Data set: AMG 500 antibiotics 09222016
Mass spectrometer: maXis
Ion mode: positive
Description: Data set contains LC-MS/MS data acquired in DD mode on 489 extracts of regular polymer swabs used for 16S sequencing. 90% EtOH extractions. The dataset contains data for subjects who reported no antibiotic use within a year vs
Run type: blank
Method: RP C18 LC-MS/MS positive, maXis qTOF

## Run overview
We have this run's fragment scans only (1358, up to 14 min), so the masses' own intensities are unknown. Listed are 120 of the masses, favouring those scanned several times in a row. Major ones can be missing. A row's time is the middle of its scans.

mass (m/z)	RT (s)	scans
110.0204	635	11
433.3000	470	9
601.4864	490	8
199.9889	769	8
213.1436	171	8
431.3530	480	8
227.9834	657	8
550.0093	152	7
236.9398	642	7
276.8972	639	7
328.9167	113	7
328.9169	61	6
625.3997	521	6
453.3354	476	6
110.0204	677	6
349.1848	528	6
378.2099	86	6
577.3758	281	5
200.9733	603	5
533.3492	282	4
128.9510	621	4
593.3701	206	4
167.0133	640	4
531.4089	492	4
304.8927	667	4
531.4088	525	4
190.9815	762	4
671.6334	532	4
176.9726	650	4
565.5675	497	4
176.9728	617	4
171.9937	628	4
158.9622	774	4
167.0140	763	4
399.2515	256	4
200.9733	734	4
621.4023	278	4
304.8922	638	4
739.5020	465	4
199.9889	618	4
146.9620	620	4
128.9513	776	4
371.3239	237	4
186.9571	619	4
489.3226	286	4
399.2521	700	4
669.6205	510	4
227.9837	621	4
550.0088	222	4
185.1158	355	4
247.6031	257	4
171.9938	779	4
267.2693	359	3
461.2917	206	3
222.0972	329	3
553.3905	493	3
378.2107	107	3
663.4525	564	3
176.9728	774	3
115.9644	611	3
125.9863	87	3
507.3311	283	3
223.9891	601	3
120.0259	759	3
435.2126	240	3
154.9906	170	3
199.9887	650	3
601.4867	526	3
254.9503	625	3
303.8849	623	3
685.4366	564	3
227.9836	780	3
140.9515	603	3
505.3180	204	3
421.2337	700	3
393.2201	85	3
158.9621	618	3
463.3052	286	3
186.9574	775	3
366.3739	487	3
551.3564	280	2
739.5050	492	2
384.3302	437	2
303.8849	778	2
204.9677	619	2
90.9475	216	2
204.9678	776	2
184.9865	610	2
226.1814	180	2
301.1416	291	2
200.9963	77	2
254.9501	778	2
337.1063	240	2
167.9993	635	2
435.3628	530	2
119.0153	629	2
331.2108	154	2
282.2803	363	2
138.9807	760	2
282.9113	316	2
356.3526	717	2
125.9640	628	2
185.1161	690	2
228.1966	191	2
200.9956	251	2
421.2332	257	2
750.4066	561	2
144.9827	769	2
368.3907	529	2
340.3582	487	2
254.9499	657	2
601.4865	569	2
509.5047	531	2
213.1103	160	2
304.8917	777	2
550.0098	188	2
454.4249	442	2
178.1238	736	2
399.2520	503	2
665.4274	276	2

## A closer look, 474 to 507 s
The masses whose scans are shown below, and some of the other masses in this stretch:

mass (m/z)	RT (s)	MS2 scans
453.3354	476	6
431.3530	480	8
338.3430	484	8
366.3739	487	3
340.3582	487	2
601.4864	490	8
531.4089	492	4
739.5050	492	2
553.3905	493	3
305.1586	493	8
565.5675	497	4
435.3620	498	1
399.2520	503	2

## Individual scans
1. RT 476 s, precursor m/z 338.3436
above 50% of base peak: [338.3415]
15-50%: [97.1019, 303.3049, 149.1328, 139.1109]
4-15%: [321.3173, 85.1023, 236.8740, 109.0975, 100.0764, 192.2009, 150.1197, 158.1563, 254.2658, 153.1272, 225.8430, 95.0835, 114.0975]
Tentatively the lipid FA 22:1 amide (C22H43NO, [M+H]+).

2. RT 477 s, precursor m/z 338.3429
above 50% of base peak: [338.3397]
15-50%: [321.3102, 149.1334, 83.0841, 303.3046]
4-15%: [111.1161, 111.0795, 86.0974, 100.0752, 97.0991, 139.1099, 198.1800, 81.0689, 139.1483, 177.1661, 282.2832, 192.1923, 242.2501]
Fragments: 303.3046 C22H39+, 149.1334 C11H17+. Ion formula probably C22H44NO+.

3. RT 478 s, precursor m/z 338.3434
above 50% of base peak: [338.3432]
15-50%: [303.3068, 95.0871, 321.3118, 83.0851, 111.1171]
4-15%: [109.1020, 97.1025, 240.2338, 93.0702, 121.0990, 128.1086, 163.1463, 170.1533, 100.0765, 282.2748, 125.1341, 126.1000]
Ion formula probably C22H44NO+. This scan alone may not settle the call.

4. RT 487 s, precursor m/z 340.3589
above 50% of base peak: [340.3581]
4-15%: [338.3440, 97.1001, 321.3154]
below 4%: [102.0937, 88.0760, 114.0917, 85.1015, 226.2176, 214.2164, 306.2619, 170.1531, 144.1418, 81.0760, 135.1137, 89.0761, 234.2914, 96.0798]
Ion formula probably C22H46NO+. This scan alone may not settle the call.

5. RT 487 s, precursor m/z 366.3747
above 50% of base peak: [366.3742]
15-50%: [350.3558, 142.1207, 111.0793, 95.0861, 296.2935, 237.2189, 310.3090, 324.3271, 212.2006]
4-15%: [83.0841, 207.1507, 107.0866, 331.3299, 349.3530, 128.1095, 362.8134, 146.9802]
The ion is C24H48NO+. This scan alone may not settle the call.

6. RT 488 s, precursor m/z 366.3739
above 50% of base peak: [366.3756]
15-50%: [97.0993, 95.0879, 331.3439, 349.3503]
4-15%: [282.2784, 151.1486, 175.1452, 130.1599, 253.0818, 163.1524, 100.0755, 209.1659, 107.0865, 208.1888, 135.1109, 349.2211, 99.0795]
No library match. Formula: undetermined.

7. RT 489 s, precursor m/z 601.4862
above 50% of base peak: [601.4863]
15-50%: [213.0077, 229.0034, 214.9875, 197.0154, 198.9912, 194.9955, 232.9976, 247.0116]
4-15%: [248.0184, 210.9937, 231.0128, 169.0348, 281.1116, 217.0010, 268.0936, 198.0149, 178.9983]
Ion formula probably C38H65O5+. This scan alone may not settle the call. Some main peaks are unassigned, so the spectrum may be mixed.

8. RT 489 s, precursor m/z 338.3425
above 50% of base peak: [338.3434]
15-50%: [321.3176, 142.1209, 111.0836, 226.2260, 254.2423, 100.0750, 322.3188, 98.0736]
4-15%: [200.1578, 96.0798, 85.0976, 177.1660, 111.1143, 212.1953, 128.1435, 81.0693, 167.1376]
Ion formula probably C22H44NO+.

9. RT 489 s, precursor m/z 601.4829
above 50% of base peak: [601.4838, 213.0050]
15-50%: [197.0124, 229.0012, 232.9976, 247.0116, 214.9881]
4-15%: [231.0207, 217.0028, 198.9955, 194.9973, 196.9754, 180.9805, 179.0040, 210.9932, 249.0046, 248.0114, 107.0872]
Ion formula probably C38H65O5+. This scan alone may not settle the call. Some main peaks are unassigned, so the spectrum may be mixed.

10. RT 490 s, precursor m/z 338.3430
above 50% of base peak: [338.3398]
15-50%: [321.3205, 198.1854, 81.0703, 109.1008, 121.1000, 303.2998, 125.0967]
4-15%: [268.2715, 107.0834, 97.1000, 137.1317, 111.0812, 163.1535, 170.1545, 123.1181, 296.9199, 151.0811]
Ion formula probably C22H44NO+.

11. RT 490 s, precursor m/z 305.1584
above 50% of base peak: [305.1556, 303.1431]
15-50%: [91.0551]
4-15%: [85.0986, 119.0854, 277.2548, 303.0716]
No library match. Candidate ion formulas, none certain: C14H25O7+ 0.40.

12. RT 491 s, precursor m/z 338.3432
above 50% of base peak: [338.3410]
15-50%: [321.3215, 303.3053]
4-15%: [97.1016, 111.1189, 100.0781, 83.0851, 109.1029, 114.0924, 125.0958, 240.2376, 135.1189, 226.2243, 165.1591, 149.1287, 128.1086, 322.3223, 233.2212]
The ion is C22H44NO+.

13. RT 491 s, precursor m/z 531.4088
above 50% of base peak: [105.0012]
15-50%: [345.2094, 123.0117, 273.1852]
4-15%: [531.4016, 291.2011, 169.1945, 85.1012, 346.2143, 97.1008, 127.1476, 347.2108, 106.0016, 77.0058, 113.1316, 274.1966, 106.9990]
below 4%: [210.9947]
[M+H]+ of C30H58O5S; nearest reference C(CCCCC)CCCCCCOC(=O)CCSCCC(=O)OCCCCCCC(O)CCCCC, or a close isomer. The spectrum does not place double bonds or branches. Compound class: Organic acids and derivatives > Carboxylic acids and derivatives.

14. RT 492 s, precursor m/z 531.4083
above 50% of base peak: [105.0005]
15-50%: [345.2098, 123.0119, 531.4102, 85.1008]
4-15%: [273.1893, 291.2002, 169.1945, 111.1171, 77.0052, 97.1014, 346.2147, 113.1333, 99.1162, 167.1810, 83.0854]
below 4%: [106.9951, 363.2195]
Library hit: CCCCCCCCCCCCOC(=O)CCSCCC(=O)OCCCCCCC(O)CCCCC; C30H58O5S; [M+H]+. Chain, branch and double-bond positions are not determined.

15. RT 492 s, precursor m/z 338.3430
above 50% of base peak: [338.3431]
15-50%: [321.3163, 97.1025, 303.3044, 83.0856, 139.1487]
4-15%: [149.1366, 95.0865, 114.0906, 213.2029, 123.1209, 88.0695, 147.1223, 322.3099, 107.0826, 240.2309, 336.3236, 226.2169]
Fragment formulas: 321.3163 C22H41O+, 303.3044 C22H39+. Probably FA 22:1 amide, C22H43NO, as [M+H]+.

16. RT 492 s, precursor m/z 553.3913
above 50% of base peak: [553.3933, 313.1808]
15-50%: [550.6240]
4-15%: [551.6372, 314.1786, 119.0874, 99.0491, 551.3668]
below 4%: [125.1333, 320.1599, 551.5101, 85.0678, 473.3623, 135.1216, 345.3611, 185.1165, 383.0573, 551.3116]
Appears at about the same time as scan 14, and the two masses fit one molecule, C30H58O5S, as [M+H]+ there and [M+Na]+ here. Likely CCCCCCCCCCCCOC(=O)CCSCCC(=O)OCCCCCCC(O)CCCCC or a close isomer (C30H58O5S, [M+Na]+). Another ion of the same compound would help confirm this.

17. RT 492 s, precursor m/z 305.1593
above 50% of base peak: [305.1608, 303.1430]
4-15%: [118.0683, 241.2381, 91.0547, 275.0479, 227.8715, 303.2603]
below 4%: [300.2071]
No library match. Candidate ion formulas, none certain: C14H25O7+ 0.34.

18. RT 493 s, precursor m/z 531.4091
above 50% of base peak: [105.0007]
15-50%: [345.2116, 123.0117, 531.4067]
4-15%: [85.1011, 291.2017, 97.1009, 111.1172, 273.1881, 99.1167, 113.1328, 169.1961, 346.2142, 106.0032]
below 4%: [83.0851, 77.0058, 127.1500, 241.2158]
Fragments: 123.0117 C3H7O3S+, 105.0007 C3H5O2S+, 85.1011 C6H13+. [M+H]+ of C30H58O5S; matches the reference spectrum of C(CCCOC(=O)CCSCCC(=O)OCCCCCCCCCCCC)CCC(O)CCCCC. Branching and double-bond position are not determined by this spectrum.

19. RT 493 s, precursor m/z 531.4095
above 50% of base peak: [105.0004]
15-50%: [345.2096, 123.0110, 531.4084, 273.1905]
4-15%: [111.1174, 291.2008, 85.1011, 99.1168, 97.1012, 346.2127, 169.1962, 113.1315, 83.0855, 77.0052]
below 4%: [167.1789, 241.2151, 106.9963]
Assigned ions: 345.2096 C18H33O4S+, 123.0110 C3H7O3S+, 111.1174 C8H15+, 105.0004 C3H5O2S+. Level 2: C30H58O5S | [M+H]+ | CCCCCCCCCCCCOC(=O)CCSCCC(=O)OCCCCCCC(O)CCCCC Chain isomers are possible.

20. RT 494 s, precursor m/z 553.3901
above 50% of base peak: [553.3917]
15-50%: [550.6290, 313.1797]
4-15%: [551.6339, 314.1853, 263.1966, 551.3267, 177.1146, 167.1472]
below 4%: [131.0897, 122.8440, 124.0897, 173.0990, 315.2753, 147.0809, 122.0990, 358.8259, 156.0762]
Appears at about the same time as scan 14, and the two masses fit one molecule, C30H58O5S, as [M+H]+ there and [M+Na]+ here. Without that clue: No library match. Formula: undetermined.

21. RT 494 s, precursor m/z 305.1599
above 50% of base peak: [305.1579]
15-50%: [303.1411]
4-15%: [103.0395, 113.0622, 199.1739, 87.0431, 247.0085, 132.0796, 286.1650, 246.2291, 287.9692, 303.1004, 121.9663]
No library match. Formula: undetermined.

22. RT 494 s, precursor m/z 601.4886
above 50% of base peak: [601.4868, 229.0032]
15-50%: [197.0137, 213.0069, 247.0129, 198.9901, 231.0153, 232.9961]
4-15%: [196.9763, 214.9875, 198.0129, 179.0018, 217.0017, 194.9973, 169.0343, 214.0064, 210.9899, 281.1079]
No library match. Formula: undetermined.

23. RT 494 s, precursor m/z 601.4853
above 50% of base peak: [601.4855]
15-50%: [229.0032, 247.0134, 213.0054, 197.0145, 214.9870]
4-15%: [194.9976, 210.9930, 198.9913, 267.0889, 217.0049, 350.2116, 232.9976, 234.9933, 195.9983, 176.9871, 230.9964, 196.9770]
Ion formula probably C38H65O5+. This scan alone may not settle the call. Some main peaks are unassigned, so the spectrum may be mixed.

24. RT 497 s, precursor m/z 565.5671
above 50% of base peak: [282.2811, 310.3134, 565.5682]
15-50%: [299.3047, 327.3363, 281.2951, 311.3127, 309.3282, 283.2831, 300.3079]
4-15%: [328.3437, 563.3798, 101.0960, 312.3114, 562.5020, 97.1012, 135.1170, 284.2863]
The ion is C36H73N2O2+. This scan alone may not settle the call.

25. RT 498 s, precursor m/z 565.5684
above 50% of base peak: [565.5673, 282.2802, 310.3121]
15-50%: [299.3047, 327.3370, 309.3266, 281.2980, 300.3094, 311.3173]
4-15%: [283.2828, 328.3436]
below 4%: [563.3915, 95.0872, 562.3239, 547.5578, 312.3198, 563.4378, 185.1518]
Fragment formulas: 327.3370 C20H43N2O+, 310.3121 C20H40NO+, 299.3047 C18H39N2O+, 282.2802 C18H36NO+. Likely N-[2-(hexadecanoylamino)ethyl]octadecanamide, CCCCCCCCCCCCCCCCCC(=O)NCCNC(=O)CCCCCCCCCCCCCCC or a close isomer (C36H72N2O2, [M+H]+).

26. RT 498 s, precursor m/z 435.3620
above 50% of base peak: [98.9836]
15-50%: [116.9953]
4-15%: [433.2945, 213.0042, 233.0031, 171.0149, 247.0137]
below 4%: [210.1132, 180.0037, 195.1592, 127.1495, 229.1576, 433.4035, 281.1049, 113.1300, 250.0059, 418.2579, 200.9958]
Tentatively Tris(2-ethylhexyl)phosphate, CCCCC(CC)COP(=O)(OCC(CC)CCCC)OCC(CC)CCCC (C24H51O4P, [M+H]+). Likely class: Organic phosphoric acids and derivatives. This scan alone may not settle the call.
Structure candidates for C24H51O4P [M+H]+, most likely first: Tris(2-ethylhexyl)phosphate, CCCCC(CC)COP(=O)(OCC(CC)CCCC)OCC(CC)CCCC: 63%; dodecyl dihexyl phosphate, CCCCCCCCCCCCOP(=O)(OCCCCCC)OCCCCCC: 4%; something else: 33%

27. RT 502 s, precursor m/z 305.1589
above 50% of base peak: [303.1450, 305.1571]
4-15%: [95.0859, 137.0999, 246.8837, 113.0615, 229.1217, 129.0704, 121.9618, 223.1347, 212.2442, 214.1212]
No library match. Candidate ion formulas, none certain: C14H25O7+ 0.29.

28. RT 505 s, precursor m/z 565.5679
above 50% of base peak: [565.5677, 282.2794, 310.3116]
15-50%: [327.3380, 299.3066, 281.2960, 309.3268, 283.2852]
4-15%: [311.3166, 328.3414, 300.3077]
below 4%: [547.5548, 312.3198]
Likely N-[2-(hexadecanoylamino)ethyl]octadecanamide, CCCCCCCCCCCCCCCCCC(=O)NCCNC(=O)CCCCCCCCCCCCCCC or a close isomer (C36H72N2O2, [M+H]+). Likely class: Fatty Acyls.

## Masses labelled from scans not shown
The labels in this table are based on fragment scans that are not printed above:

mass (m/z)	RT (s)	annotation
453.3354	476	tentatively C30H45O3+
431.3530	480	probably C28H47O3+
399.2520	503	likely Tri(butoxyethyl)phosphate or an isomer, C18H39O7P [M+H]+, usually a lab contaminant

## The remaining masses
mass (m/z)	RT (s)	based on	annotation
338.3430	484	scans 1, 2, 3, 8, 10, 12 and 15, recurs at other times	likely FA 22:1 amide, C22H43NO [M+H]+, usually a lab contaminant (perhaps background, or a peak's tail)
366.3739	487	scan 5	probably C24H48NO+
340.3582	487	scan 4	tentatively C22H46NO+
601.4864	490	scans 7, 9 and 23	tentatively C38H65O5+ (the spectrum may be mixed)
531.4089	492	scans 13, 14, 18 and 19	putatively CCCCCCCCCCCCOC(=O)CCSCCC(=O)OCCCCCCC(O)CCCCC or an isomer, C30H58O5S [M+H]+, usually a lab contaminant
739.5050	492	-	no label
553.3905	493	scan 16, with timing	probably [M+Na]+ of the molecule that gives 531.4089 (putatively CCCCCCCCCCCCOC(=O)CCSCCC(=O)OCCCCCCC(O)CCCCC or an isomer), usually a lab contaminant
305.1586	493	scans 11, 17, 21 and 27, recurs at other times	no label (perhaps background, or a peak's tail)
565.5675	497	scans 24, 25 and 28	likely N-[2-(hexadecanoylamino)ethyl]octadecanamide or an isomer, C36H72N2O2 [M+H]+, usually a lab contaminant
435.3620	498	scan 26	tentatively Tris(2-ethylhexyl)phosphate, C24H51O4P [M+H]+, usually a lab contaminant

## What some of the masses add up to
- At 492 s, 2 masses probably come from one molecule, putatively CCCCCCCCCCCCOC(=O)CCSCCC(=O)OCCCCCCC(O)CCCCC or an isomer (C30H58O5S), usually a lab contaminant: 531.4089 [M+H]+ and 553.3905 [M+Na]+.